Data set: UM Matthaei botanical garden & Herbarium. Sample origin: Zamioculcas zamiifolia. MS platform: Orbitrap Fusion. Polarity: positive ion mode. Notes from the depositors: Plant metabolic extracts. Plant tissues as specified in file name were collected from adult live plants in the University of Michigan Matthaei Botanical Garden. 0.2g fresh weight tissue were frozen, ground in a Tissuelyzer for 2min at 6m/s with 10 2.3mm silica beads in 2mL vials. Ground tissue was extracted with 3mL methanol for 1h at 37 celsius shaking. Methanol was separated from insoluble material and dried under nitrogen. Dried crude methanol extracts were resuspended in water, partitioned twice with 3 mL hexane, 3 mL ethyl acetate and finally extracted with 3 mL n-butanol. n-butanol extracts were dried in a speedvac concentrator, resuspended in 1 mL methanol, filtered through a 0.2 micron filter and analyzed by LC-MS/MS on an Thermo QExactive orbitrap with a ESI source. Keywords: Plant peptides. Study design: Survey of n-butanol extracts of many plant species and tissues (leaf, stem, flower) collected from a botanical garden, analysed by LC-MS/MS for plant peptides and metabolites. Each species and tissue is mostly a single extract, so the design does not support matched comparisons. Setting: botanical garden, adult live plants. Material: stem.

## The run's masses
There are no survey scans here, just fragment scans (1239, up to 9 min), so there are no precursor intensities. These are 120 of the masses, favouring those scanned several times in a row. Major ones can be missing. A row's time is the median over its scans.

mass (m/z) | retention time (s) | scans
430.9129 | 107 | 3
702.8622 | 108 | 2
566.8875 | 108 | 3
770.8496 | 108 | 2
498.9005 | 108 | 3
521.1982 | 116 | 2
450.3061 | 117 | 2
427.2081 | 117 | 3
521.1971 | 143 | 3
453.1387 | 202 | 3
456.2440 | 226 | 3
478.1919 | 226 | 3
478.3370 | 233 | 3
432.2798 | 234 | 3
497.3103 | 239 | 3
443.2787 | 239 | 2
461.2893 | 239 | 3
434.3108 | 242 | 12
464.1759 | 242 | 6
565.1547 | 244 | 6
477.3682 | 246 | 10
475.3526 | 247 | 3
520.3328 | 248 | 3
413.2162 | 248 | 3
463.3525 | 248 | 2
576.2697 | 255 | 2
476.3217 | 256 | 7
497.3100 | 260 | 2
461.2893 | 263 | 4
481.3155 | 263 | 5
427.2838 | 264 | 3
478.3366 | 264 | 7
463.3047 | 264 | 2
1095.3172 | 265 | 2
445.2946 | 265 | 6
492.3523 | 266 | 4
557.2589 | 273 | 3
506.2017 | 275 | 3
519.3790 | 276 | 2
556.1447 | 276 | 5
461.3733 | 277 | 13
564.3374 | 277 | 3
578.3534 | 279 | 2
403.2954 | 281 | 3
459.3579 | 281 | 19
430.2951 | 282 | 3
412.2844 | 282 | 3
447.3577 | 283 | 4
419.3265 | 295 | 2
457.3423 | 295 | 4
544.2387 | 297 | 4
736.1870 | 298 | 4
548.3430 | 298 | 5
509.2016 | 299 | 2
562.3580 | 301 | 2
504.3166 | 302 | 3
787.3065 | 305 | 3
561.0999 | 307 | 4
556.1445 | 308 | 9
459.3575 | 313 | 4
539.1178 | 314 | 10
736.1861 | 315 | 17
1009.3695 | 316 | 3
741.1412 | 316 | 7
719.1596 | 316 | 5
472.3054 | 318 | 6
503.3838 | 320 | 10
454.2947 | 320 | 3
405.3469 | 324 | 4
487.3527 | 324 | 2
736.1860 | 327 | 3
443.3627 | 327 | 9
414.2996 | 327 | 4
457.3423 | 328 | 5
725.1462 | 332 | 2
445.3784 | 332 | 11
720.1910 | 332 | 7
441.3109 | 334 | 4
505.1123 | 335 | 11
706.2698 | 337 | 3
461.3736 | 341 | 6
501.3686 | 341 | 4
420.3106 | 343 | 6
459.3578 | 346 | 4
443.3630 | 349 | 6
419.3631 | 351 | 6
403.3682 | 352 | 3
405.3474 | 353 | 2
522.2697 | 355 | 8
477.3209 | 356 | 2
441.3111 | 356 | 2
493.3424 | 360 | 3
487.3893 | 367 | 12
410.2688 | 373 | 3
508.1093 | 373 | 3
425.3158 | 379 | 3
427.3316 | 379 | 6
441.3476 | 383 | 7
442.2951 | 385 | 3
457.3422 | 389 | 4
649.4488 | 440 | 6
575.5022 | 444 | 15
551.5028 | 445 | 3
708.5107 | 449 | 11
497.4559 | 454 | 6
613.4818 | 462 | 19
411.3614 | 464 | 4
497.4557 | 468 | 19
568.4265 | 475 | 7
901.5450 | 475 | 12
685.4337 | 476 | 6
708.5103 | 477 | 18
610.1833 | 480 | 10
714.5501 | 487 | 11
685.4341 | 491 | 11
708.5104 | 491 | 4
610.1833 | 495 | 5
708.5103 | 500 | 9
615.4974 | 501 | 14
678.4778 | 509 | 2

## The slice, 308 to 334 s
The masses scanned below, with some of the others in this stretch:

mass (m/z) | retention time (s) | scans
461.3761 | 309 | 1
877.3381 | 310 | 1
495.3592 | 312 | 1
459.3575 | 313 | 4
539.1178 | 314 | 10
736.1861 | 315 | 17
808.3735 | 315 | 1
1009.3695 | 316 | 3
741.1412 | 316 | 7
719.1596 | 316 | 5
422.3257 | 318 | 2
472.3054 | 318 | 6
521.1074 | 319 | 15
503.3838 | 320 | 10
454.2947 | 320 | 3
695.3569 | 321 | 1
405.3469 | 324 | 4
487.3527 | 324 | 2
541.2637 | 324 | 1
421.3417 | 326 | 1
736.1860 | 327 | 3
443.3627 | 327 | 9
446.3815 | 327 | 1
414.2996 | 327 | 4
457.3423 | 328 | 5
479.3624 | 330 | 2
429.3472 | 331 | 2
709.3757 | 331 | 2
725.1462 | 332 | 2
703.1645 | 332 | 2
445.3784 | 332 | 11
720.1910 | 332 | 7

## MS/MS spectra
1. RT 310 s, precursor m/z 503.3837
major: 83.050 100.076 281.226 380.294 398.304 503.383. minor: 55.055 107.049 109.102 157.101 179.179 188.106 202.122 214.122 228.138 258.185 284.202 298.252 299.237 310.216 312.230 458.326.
Composition C30H51N2O4+; not identified further.

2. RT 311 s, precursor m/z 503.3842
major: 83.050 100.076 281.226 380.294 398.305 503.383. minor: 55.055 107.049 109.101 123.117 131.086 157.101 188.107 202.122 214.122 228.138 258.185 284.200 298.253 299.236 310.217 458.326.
Composition C30H51N2O4+; not identified further.

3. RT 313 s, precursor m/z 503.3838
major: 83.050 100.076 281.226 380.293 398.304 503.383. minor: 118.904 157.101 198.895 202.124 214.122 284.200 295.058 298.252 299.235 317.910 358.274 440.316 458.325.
Composition C30H51N2O4+; not identified further.

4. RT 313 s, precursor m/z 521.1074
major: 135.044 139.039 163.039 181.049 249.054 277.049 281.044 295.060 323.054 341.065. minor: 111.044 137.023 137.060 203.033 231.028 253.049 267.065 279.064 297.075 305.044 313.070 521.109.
C27H21O11+; most likely C27H20O11 as [M+H]+. No structure assigned. (p = 0.98).
Candidates for C27H22O12 [M+H-H2O]+, with the chance of each:
- Lithospermic acid, O=C(C=Cc1ccc(O)c2c1C(C(=O)O)C(c1ccc(O)c(O)c1)O2)OC(Cc1ccc(O)c(O)c1)C(=O)O (0.09)
- O=C(O)C=Cc1ccc(O)c2c1C(C(=O)OC(Cc1ccc(O)c(O)c1)C(=O)O)C(c1ccc(O)c(O)c1)O2 (0.08)
- something else (0.83)
Peak formulas, by exact mass:
- 521.109 = precursor
- 341.065 = C18H13O7+
- 323.054 = C18H11O6+
- 313.070 = C17H13O6+
- 297.075 = C17H13O5+
- 295.060 = C17H11O5+
- 281.044 = C16H9O5+
- 279.064 = C17H11O4+
- 277.049 = C17H9O4+
- 267.065 = C16H11O4+
- 253.049 = C15H9O4+
- 249.054 = C16H9O3+
- 203.033 = C11H7O4+
- 181.049 = C9H9O4+
- 163.039 = C9H7O3+
- 139.039 = C7H7O3+
- 135.044 = C8H7O2+
- 111.044 = C6H7O2+

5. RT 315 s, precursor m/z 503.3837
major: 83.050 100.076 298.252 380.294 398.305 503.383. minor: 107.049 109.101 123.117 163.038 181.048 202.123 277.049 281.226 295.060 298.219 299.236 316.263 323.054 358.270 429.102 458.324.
Composition C30H51N2O4+; not identified further. (p = 1.00). Class: Steroids and steroid derivatives.
Peak formulas, by exact mass:
- 503.383 = precursor
- 398.305 = C26H40NO2+
- 316.263 = C21H34NO+
- 299.236 = C21H31O+
- 298.252 = C21H32N+
- 281.226 = C21H29+
- 202.123 = C13H16NO+
- 123.117 = C9H15+
- 109.101 = C8H13+
- 107.049 = C7H7O+
- 100.076 = C5H10NO+
- 83.050 = C5H7O+

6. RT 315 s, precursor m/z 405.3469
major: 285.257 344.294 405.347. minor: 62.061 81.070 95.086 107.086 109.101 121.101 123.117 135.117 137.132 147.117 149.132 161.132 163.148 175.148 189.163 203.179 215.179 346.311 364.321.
Composition C25H45N2O2+; not identified further. (p = 1.00). Class: Steroids and steroid derivatives.
Peak formulas, by exact mass:
- 405.347 = precursor
- 364.321 = C23H42NO2+
- 346.311 = C23H40NO+
- 344.294 = C23H38NO+
- 285.257 = C21H33+
- 215.179 = C16H23+
- 203.179 = C15H23+
- 189.163 = C14H21+
- 175.148 = C13H19+
- 163.148 = C12H19+
- 161.132 = C12H17+
- 149.132 = C11H17+
- 147.117 = C11H15+
- 137.132 = C10H17+
- 135.117 = C10H15+
- 123.117 = C9H15+
- 121.101 = C9H13+
- 109.101 = C8H13+
- 107.086 = C8H11+
- 95.086 = C7H11+
- 81.070 = C6H9+
- 62.061 = C2H8NO+

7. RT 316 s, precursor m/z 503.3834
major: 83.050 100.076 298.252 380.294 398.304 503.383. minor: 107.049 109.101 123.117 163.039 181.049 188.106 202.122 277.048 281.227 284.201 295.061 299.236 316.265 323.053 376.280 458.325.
Composition C30H51N2O4+; not identified further. (p = 1.00). Class: Steroids and steroid derivatives.
Peak formulas, by exact mass:
- 503.383 = precursor
- 398.304 = C26H40NO2+
- 299.236 = C21H31O+
- 298.252 = C21H32N+
- 281.227 = C21H29+
- 202.122 = C13H16NO+
- 188.106 = C12H14NO+
- 181.049 = C9H9O4+
- 163.039 = C9H7O3+
- 100.076 = C5H10NO+
- 83.050 = C5H7O+

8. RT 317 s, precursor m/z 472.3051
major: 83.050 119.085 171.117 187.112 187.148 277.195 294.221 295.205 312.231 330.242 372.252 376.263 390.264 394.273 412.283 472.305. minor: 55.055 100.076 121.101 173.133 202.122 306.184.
Composition C28H42NO5+; not identified further. (p = 0.99).
Peak formulas, by exact mass:
- 472.305 = precursor
- 394.273 = C26H36NO2+
- 390.264 = C23H36NO4+
- 376.263 = C26H34NO+
- 372.252 = C23H34NO3+
- 330.242 = C21H32NO2+
- 312.231 = C21H30NO+
- 295.205 = C21H27O+
- 294.221 = C21H28N+
- 277.195 = C21H25+
- 202.122 = C13H16NO+
- 187.148 = C14H19+
- 187.112 = C13H15O+
- 173.133 = C13H17+
- 171.117 = C13H15+
- 121.101 = C9H13+
- 119.085 = C9H11+
- 100.076 = C5H10NO+
- 83.050 = C5H7O+
- 55.055 = C4H7+

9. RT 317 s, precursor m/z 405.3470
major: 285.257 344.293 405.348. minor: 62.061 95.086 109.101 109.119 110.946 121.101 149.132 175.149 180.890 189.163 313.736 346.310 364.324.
C25H45N2O2+; most likely C25H44N2O2 as [M+H]+. No structure assigned. (p = 0.79). Class: Steroids and steroid derivatives.
Candidates for C25H44N2O2 [M+H]+, with the chance of each:
- CC(=O)NC1CCC2(C)C(CCC3C2CCC2(C)C3CCC2C(C)[N+](C)(C)[O-])C1 (in silico) (0.13)
- CC(=O)NC(C)C1CCC2C3CCC4CC([N+](C)(C)[O-])CCC4(C)C3CCC12C (in silico) (0.08)
- something else (0.79)
Peak formulas, by exact mass:
- 405.348 = precursor
- 346.310 = C23H40NO+
- 285.257 = C21H33+
- 189.163 = C14H21+
- 175.149 = C13H19+
- 149.132 = C11H17+
- 121.101 = C9H13+
- 109.101 = C8H13+
- 95.086 = C7H11+
- 62.061 = C2H8NO+

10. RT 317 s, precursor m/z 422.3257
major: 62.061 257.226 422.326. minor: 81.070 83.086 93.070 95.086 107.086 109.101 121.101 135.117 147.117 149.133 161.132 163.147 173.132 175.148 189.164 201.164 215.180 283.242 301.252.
Composition C25H44NO4+; not identified further. (p = 0.96). Class: Steroids and steroid derivatives.
Peak formulas, by exact mass:
- 422.326 = precursor
- 301.252 = C21H33O+
- 257.226 = C19H29+
- 201.164 = C15H21+
- 175.148 = C13H19+
- 173.132 = C13H17+
- 161.132 = C12H17+
- 149.133 = C11H17+
- 147.117 = C11H15+
- 135.117 = C10H15+
- 121.101 = C9H13+
- 107.086 = C8H11+
- 95.086 = C7H11+
- 81.070 = C6H9+
- 62.061 = C2H8NO+

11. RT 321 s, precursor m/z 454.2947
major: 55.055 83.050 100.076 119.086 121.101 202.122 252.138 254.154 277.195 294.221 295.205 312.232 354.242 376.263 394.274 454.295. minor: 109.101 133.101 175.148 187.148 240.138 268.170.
Composition C28H40NO4+; not identified further. (p = 0.99).
Peak formulas, by exact mass:
- 454.295 = precursor
- 394.274 = C26H36NO2+
- 376.263 = C26H34NO+
- 354.242 = C23H32NO2+
- 312.232 = C21H30NO+
- 295.205 = C21H27O+
- 294.221 = C21H28N+
- 277.195 = C21H25+
- 268.170 = C18H22NO+
- 254.154 = C17H20NO+
- 252.138 = C17H18NO+
- 240.138 = C16H18NO+
- 202.122 = C13H16NO+
- 187.148 = C14H19+
- 175.148 = C13H19+
- 133.101 = C10H13+
- 121.101 = C9H13+
- 119.086 = C9H11+
- 109.101 = C8H13+
- 100.076 = C5H10NO+
- 83.050 = C5H7O+
- 55.055 = C4H7+

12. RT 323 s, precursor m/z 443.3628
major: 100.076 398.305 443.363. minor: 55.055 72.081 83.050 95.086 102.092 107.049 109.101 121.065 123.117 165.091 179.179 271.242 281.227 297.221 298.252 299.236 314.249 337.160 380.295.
C28H47N2O2+; most likely C28H46N2O2 as [M+H]+. No structure assigned. (p = 0.95). Class: Steroids and steroid derivatives.
Candidates for C28H46N2O2 [M+H]+, with the chance of each:
- CC(C)=CC(=O)NC1CCC2(C)C(CCC3C2CCC2(C)C3CCC2C(C)N(C)C)C1=O (in silico) (0.05)
- CC(C)=CC(=O)NC1CCC2(C)C(=CCC3C2CCC2(C)C3CC(O)C2C(C)N(C)C)C1 (0.04)
- CC(C)=CC(=O)NC1CC2CCC3C4=CCC(C(C)N(C)C)C4(C)CCC3C2(C)CC1O (in silico) (0.03)
- something else (0.88)
Peak formulas, by exact mass:
- 443.363 = precursor
- 398.305 = C26H40NO2+
- 380.295 = C26H38NO+
- 314.249 = C21H32NO+
- 299.236 = C21H31O+
- 281.227 = C21H29+
- 271.242 = C20H31+
- 165.091 = C10H13O2+
- 107.049 = C7H7O+
- 100.076 = C5H10NO+
- 83.050 = C5H7O+
- 72.081 = C4H10N+

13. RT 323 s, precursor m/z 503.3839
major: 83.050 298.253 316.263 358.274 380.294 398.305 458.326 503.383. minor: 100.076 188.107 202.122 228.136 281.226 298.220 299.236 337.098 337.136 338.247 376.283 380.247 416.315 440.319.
Composition C30H51N2O4+; not identified further. (p = 1.00). Class: Steroids and steroid derivatives.
Peak formulas, by exact mass:
- 503.383 = precursor
- 458.326 = C28H44NO4+
- 416.315 = C26H42NO3+
- 398.305 = C26H40NO2+
- 376.283 = C23H38NO3+
- 358.274 = C23H36NO2+
- 316.263 = C21H34NO+
- 299.236 = C21H31O+
- 298.253 = C21H32N+
- 281.226 = C21H29+
- 202.122 = C13H16NO+
- 188.107 = C12H14NO+
- 100.076 = C5H10NO+
- 83.050 = C5H7O+

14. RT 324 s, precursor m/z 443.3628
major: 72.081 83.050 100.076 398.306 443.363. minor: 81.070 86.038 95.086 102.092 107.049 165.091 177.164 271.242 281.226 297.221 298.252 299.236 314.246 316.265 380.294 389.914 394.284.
C28H47N2O2+; most likely C28H46N2O2 as [M+H]+. No structure assigned. (p = 0.85). Class: Steroids and steroid derivatives.
Peak formulas, by exact mass:
- 443.363 = precursor
- 398.306 = C26H40NO2+
- 380.294 = C26H38NO+
- 299.236 = C21H31O+
- 298.252 = C21H32N+
- 297.221 = C21H29O+
- 281.226 = C21H29+
- 271.242 = C20H31+
- 177.164 = C13H21+
- 165.091 = C10H13O2+
- 107.049 = C7H7O+
- 102.092 = C5H12NO+
- 100.076 = C5H10NO+
- 83.050 = C5H7O+
- 72.081 = C4H10N+

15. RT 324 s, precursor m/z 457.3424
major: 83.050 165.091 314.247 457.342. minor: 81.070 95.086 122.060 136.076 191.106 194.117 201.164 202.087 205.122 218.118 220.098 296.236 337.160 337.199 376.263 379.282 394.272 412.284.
C28H45N2O3+; most likely C28H44N2O3 as [M+H]+. No structure assigned. (p = 0.84). Class: Steroids and steroid derivatives.
Peak formulas, by exact mass:
- 457.342 = precursor
- 412.284 = C26H38NO3+
- 376.263 = C26H34NO+
- 314.247 = C21H32NO+
- 296.236 = C21H30N+
- 220.098 = C12H14NO3+
- 218.118 = C13H16NO2+
- 205.122 = C13H17O2+
- 202.087 = C12H12NO2+
- 201.164 = C15H21+
- 194.117 = C11H16NO2+
- 191.106 = C12H15O2+
- 165.091 = C10H13O2+
- 136.076 = C8H10NO+
- 122.060 = C7H8NO+
- 95.086 = C7H11+
- 83.050 = C5H7O+
- 81.070 = C6H9+

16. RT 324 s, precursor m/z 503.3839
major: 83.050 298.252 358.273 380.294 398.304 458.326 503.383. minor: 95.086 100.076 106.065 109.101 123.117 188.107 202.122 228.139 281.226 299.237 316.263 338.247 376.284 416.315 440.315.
Composition C30H51N2O4+; not identified further. (p = 1.00). Class: Steroids and steroid derivatives.
Peak formulas, by exact mass:
- 503.383 = precursor
- 458.326 = C28H44NO4+
- 416.315 = C26H42NO3+
- 398.304 = C26H40NO2+
- 376.284 = C23H38NO3+
- 358.273 = C23H36NO2+
- 316.263 = C21H34NO+
- 299.237 = C21H31O+
- 298.252 = C21H32N+
- 281.226 = C21H29+
- 202.122 = C13H16NO+
- 188.107 = C12H14NO+
- 123.117 = C9H15+
- 100.076 = C5H10NO+
- 95.086 = C7H11+
- 83.050 = C5H7O+

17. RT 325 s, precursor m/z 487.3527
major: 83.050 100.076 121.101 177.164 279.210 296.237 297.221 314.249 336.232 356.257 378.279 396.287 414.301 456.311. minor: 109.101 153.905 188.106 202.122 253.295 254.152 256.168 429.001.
C29H47N2O4+; most likely C29H46N2O4 as [M+H]+. No structure assigned. (p = 0.77). Class: Steroids and steroid derivatives.
Peak formulas, by exact mass:
- 456.311 = C28H42NO4+
- 414.301 = C26H40NO3+
- 378.279 = C26H36NO+
- 297.221 = C21H29O+
- 296.237 = C21H30N+
- 279.210 = C21H27+
- 202.122 = C13H16NO+
- 188.106 = C12H14NO+
- 177.164 = C13H21+
- 121.101 = C9H13+
- 109.101 = C8H13+
- 100.076 = C5H10NO+
- 83.050 = C5H7O+

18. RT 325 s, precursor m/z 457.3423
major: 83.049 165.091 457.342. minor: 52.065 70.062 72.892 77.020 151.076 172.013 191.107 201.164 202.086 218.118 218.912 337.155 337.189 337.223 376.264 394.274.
C28H45N2O3+; most likely C28H44N2O3 as [M+H]+. No structure assigned. (p = 0.89). Class: Steroids and steroid derivatives. A better scan would help confirm this.
Candidates for C28H44N2O3 [M+H]+, with the chance of each:
- CC(C)=CC(=O)NC1=CCC2(C)C(CC(O)C3C2CCC2(C)C3CCC2C(C)N(C)C)C1=O (0.19)
- CC(C)=CC(=O)NC1=CCC2(C)C(CCC3C2CCC2(C)C3CC(O)C2C(C)N(C)C)C1=O (0.03)
- something else (0.78)
Peak formulas, by exact mass:
- 457.342 = precursor
- 394.274 = C26H36NO2+
- 218.118 = C13H16NO2+
- 202.086 = C12H12NO2+
- 201.164 = C15H21+
- 191.107 = C12H15O2+
- 165.091 = C10H13O2+
- 151.076 = C9H11O2+
- 83.049 = C5H7O+

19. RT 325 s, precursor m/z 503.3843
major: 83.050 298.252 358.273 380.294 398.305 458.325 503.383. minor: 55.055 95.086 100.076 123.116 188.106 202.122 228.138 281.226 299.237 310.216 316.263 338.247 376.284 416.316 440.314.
Composition C30H51N2O4+; not identified further. (p = 1.00). Class: Steroids and steroid derivatives.
Peak formulas, by exact mass:
- 503.383 = precursor
- 458.325 = C28H44NO4+
- 440.314 = C28H42NO3+
- 416.316 = C26H42NO3+
- 398.305 = C26H40NO2+
- 376.284 = C23H38NO3+
- 358.273 = C23H36NO2+
- 316.263 = C21H34NO+
- 299.237 = C21H31O+
- 298.252 = C21H32N+
- 281.226 = C21H29+
- 202.122 = C13H16NO+
- 188.106 = C12H14NO+
- 123.116 = C9H15+
- 100.076 = C5H10NO+
- 95.086 = C7H11+
- 83.050 = C5H7O+

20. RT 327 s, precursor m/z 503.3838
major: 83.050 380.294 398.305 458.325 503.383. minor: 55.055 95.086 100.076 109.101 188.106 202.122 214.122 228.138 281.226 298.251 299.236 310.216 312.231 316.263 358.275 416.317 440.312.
Composition C30H51N2O4+; not identified further. (p = 1.00). Class: Steroids and steroid derivatives.
Peak formulas, by exact mass:
- 503.383 = precursor
- 458.325 = C28H44NO4+
- 416.317 = C26H42NO3+
- 398.305 = C26H40NO2+
- 316.263 = C21H34NO+
- 299.236 = C21H31O+
- 281.226 = C21H29+
- 228.138 = C15H18NO+
- 214.122 = C14H16NO+
- 202.122 = C13H16NO+
- 188.106 = C12H14NO+
- 100.076 = C5H10NO+
- 95.086 = C7H11+
- 83.050 = C5H7O+
- 55.055 = C4H7+

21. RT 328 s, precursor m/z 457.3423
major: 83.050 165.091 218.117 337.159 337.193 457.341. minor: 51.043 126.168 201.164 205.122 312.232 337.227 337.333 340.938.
C28H45N2O3+; most likely C28H44N2O3 as [M+H]+. No structure assigned. (p = 0.89). Class: Steroids and steroid derivatives. A better scan would help confirm this.
Candidates for C28H44N2O3 [M+H]+, with the chance of each:
- CC(C)=CC(=O)NC1=CCC2(C)C(CC(O)C3C2CCC2(C)C3CCC2C(C)N(C)C)C1=O (0.19)
- CC(C)=CC(=O)NC1=CCC2(C)C(CCC3C2CCC2(C)C3CC(O)C2C(C)N(C)C)C1=O (0.03)
- something else (0.78)
Peak formulas, by exact mass:
- 457.341 = precursor
- 312.232 = C21H30NO+
- 218.117 = C13H16NO2+
- 205.122 = C13H17O2+
- 201.164 = C15H21+
- 165.091 = C10H13O2+
- 83.050 = C5H7O+

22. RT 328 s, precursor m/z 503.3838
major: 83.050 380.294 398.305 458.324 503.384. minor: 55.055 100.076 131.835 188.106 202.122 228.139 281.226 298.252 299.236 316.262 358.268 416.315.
Composition C30H51N2O4+; not identified further. (p = 1.00). Class: Steroids and steroid derivatives.
Peak formulas, by exact mass:
- 503.384 = precursor
- 416.315 = C26H42NO3+
- 398.305 = C26H40NO2+
- 299.236 = C21H31O+
- 298.252 = C21H32N+
- 281.226 = C21H29+
- 228.139 = C15H18NO+
- 202.122 = C13H16NO+
- 188.106 = C12H14NO+
- 100.076 = C5H10NO+
- 83.050 = C5H7O+
- 55.055 = C4H7+

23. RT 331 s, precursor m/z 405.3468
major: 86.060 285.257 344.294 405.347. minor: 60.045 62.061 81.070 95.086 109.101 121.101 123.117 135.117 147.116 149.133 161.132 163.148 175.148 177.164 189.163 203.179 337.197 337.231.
C25H45N2O2+; most likely C25H44N2O2 as [M+H]+. No structure assigned. (p = 0.86). Class: Steroids and steroid derivatives.
Candidates for C25H44N2O2 [M+H]+, with the chance of each:
- CC(=O)NC(C)C1CCC2C3CCC4CC([N+](C)(C)[O-])CCC4(C)C3CCC12C (in silico) (0.09)
- CC(=O)NC1CCC2(C)C(CCC3C2CCC2(C)C3CCC2C(C)[N+](C)(C)[O-])C1 (in silico) (0.04)
- something else (0.87)
Peak formulas, by exact mass:
- 405.347 = precursor
- 344.294 = C23H38NO+
- 285.257 = C21H33+
- 203.179 = C15H23+
- 189.163 = C14H21+
- 177.164 = C13H21+
- 175.148 = C13H19+
- 163.148 = C12H19+
- 149.133 = C11H17+
- 135.117 = C10H15+
- 121.101 = C9H13+
- 86.060 = C4H8NO+
- 81.070 = C6H9+
- 62.061 = C2H8NO+
- 60.045 = C2H6NO+

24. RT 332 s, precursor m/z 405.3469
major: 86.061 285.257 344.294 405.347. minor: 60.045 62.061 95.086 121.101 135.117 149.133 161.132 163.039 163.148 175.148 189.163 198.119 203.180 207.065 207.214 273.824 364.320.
C25H45N2O2+; most likely C25H44N2O2 as [M+H]+. No structure assigned. (p = 0.85). Class: Steroids and steroid derivatives.
Candidates for C25H44N2O2 [M+H]+, with the chance of each:
- CC(=O)NC(C)C1CCC2C3CCC4CC([N+](C)(C)[O-])CCC4(C)C3CCC12C (in silico) (0.09)
- CC(=O)NC1CCC2(C)C(CCC3C2CCC2(C)C3CCC2C(C)[N+](C)(C)[O-])C1 (in silico) (0.04)
- something else (0.87)
Peak formulas, by exact mass:
- 405.347 = precursor
- 364.320 = C23H42NO2+
- 344.294 = C23H38NO+
- 285.257 = C21H33+
- 203.180 = C15H23+
- 189.163 = C14H21+
- 175.148 = C13H19+
- 163.148 = C12H19+
- 161.132 = C12H17+
- 149.133 = C11H17+
- 135.117 = C10H15+
- 121.101 = C9H13+
- 95.086 = C7H11+
- 86.061 = C4H8NO+
- 62.061 = C2H8NO+
- 60.045 = C2H6NO+

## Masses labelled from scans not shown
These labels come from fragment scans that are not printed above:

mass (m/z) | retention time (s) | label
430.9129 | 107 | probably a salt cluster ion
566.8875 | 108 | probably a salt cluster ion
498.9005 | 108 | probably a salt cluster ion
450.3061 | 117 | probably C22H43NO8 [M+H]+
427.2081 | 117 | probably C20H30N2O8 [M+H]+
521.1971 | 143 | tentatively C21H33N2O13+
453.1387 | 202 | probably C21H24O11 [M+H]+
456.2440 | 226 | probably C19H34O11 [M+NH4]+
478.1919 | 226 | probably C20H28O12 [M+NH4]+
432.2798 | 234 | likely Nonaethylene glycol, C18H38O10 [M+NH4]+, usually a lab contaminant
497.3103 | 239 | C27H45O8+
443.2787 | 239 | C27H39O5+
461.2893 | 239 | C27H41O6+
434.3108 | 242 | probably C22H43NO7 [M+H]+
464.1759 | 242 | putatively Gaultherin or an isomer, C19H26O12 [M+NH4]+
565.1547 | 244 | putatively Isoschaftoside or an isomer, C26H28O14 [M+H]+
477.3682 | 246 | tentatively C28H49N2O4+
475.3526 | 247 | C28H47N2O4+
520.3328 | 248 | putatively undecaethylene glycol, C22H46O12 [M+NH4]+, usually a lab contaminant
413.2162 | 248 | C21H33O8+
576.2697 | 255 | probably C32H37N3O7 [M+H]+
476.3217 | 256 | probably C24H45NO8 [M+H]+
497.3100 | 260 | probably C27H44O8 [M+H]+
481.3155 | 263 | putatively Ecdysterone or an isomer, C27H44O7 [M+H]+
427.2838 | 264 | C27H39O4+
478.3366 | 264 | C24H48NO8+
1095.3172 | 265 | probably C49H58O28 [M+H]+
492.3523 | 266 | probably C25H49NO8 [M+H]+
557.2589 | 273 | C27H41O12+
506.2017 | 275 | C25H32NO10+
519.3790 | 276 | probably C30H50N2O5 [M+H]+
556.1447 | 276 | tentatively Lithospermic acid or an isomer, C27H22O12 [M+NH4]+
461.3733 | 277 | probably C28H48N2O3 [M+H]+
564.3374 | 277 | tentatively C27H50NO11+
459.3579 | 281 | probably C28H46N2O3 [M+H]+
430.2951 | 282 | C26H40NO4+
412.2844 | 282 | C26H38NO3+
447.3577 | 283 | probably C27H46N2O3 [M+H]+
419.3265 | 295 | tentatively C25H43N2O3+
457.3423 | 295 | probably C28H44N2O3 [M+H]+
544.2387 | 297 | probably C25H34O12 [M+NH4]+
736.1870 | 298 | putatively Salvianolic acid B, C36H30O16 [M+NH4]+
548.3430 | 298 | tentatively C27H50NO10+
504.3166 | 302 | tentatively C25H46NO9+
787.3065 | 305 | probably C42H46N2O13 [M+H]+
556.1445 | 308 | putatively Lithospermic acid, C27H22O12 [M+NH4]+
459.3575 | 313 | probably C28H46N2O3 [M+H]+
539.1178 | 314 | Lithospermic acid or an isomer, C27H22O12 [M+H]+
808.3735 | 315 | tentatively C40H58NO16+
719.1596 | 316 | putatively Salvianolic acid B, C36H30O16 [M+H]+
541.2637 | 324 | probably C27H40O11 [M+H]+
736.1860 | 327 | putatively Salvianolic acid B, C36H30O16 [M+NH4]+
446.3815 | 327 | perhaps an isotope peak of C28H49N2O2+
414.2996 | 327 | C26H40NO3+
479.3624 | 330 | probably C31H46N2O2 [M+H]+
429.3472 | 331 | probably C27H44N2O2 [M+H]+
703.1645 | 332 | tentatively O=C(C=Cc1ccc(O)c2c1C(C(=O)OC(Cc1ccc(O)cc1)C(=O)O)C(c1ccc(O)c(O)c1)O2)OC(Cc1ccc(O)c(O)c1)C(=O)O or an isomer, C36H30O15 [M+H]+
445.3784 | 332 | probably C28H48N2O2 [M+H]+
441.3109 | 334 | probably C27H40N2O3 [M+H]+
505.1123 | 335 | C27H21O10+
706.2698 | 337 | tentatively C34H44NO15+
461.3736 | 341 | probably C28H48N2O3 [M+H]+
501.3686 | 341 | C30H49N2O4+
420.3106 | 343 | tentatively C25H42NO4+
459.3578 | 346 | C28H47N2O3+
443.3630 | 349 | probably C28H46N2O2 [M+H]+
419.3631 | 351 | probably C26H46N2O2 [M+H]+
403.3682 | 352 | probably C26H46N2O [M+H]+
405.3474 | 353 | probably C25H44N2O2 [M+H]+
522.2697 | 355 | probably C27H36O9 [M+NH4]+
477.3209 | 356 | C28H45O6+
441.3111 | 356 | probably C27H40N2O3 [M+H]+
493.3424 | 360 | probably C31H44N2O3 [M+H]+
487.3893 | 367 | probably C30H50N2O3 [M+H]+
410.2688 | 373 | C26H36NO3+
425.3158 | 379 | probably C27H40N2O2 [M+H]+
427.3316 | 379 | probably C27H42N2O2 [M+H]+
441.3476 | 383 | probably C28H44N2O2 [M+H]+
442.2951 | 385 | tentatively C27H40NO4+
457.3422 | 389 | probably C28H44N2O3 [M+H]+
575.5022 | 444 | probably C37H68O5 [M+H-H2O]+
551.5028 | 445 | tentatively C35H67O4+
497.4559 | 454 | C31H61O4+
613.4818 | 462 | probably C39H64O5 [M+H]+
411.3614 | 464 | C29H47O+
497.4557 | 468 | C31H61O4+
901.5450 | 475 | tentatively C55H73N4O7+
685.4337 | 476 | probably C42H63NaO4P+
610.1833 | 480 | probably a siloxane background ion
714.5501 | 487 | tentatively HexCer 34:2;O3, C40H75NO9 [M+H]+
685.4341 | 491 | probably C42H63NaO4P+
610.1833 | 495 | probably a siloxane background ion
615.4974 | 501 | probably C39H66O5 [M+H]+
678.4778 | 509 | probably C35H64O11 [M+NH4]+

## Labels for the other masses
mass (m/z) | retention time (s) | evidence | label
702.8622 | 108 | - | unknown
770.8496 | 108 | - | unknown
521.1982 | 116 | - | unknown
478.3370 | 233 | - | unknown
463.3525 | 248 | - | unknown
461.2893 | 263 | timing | probably [M+H-2H2O]+ of the molecule that gives 497.3100 (C27H44O8)
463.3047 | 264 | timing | probably [M+H-H2O]+ of the molecule that gives 481.3155 (putatively Ecdysterone or an isomer)
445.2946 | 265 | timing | probably [M+H-2H2O]+ of the molecule that gives 481.3155 (putatively Ecdysterone or an isomer)
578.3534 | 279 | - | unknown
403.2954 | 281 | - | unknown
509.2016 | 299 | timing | probably [M+H-H2O]+ of the molecule that gives 544.2387 (C25H34O12)
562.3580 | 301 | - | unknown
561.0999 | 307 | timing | probably [M+Na]+ of the molecule that gives 556.1445 (putatively Lithospermic acid)
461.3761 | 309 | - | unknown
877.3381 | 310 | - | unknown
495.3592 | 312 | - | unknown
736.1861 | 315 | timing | probably [M+NH4]+ of the molecule that gives 719.1596 (putatively Salvianolic acid B)
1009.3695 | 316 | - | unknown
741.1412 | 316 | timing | probably [M+Na]+ of the molecule that gives 719.1596 (putatively Salvianolic acid B)
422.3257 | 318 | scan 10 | C25H44NO4+
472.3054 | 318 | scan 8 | C28H42NO5+
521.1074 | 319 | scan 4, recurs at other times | probably C27H20O11 [M+H]+ (perhaps background, or a peak's tail)
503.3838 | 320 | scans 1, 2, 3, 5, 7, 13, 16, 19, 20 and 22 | probably C30H51N2O4+
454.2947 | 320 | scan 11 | C28H40NO4+
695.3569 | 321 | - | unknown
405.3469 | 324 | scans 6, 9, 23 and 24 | probably C25H44N2O2 [M+H]+
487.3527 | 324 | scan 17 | probably C29H46N2O4 [M+H]+
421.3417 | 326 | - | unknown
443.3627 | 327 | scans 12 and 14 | probably C28H46N2O2 [M+H]+
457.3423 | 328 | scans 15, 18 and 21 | probably C28H44N2O3 [M+H]+
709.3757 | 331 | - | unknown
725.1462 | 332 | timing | probably [M+Na]+ of the molecule that gives 703.1645 (C36H30O15)
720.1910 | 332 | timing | probably [M+NH4]+ of the molecule that gives 703.1645 (C36H30O15)
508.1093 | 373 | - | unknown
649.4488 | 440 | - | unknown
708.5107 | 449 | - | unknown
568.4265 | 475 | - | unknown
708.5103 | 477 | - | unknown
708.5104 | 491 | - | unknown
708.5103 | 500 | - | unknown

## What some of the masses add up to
- At 260 s, 2 masses probably come from one molecule, C27H44O8: 497.3100 [M+H]+ and 461.2893 [M+H-2H2O]+.
- At 263 s, 3 masses probably come from one molecule, putatively Ecdysterone or an isomer (C27H44O7): 481.3155 [M+H]+, 463.3047 [M+H-H2O]+ and 445.2946 [M+H-2H2O]+.
- At 297 s, 2 masses probably come from one molecule, C25H34O12: 544.2387 [M+NH4]+ and 509.2016 [M+H-H2O]+.
- At 308 s, 2 masses probably come from one molecule, putatively Lithospermic acid (C27H22O12): 556.1445 [M+NH4]+ and 561.0999 [M+Na]+.
- At 316 s, 3 masses probably come from one molecule, putatively Salvianolic acid B (C36H30O16): 719.1596 [M+H]+, 741.1412 [M+Na]+ and 736.1861 [M+NH4]+.
- At 332 s, 3 masses probably come from one molecule, tentatively O=C(C=Cc1ccc(O)c2c1C(C(=O)OC(Cc1ccc(O)cc1)C(=O)O)C(c1ccc(O)c(O)c1)O2)OC(Cc1ccc(O)c(O)c1)C(=O)O or an isomer (C36H30O15): 703.1645 [M+H]+, 725.1462 [M+Na]+ and 720.1910 [M+NH4]+.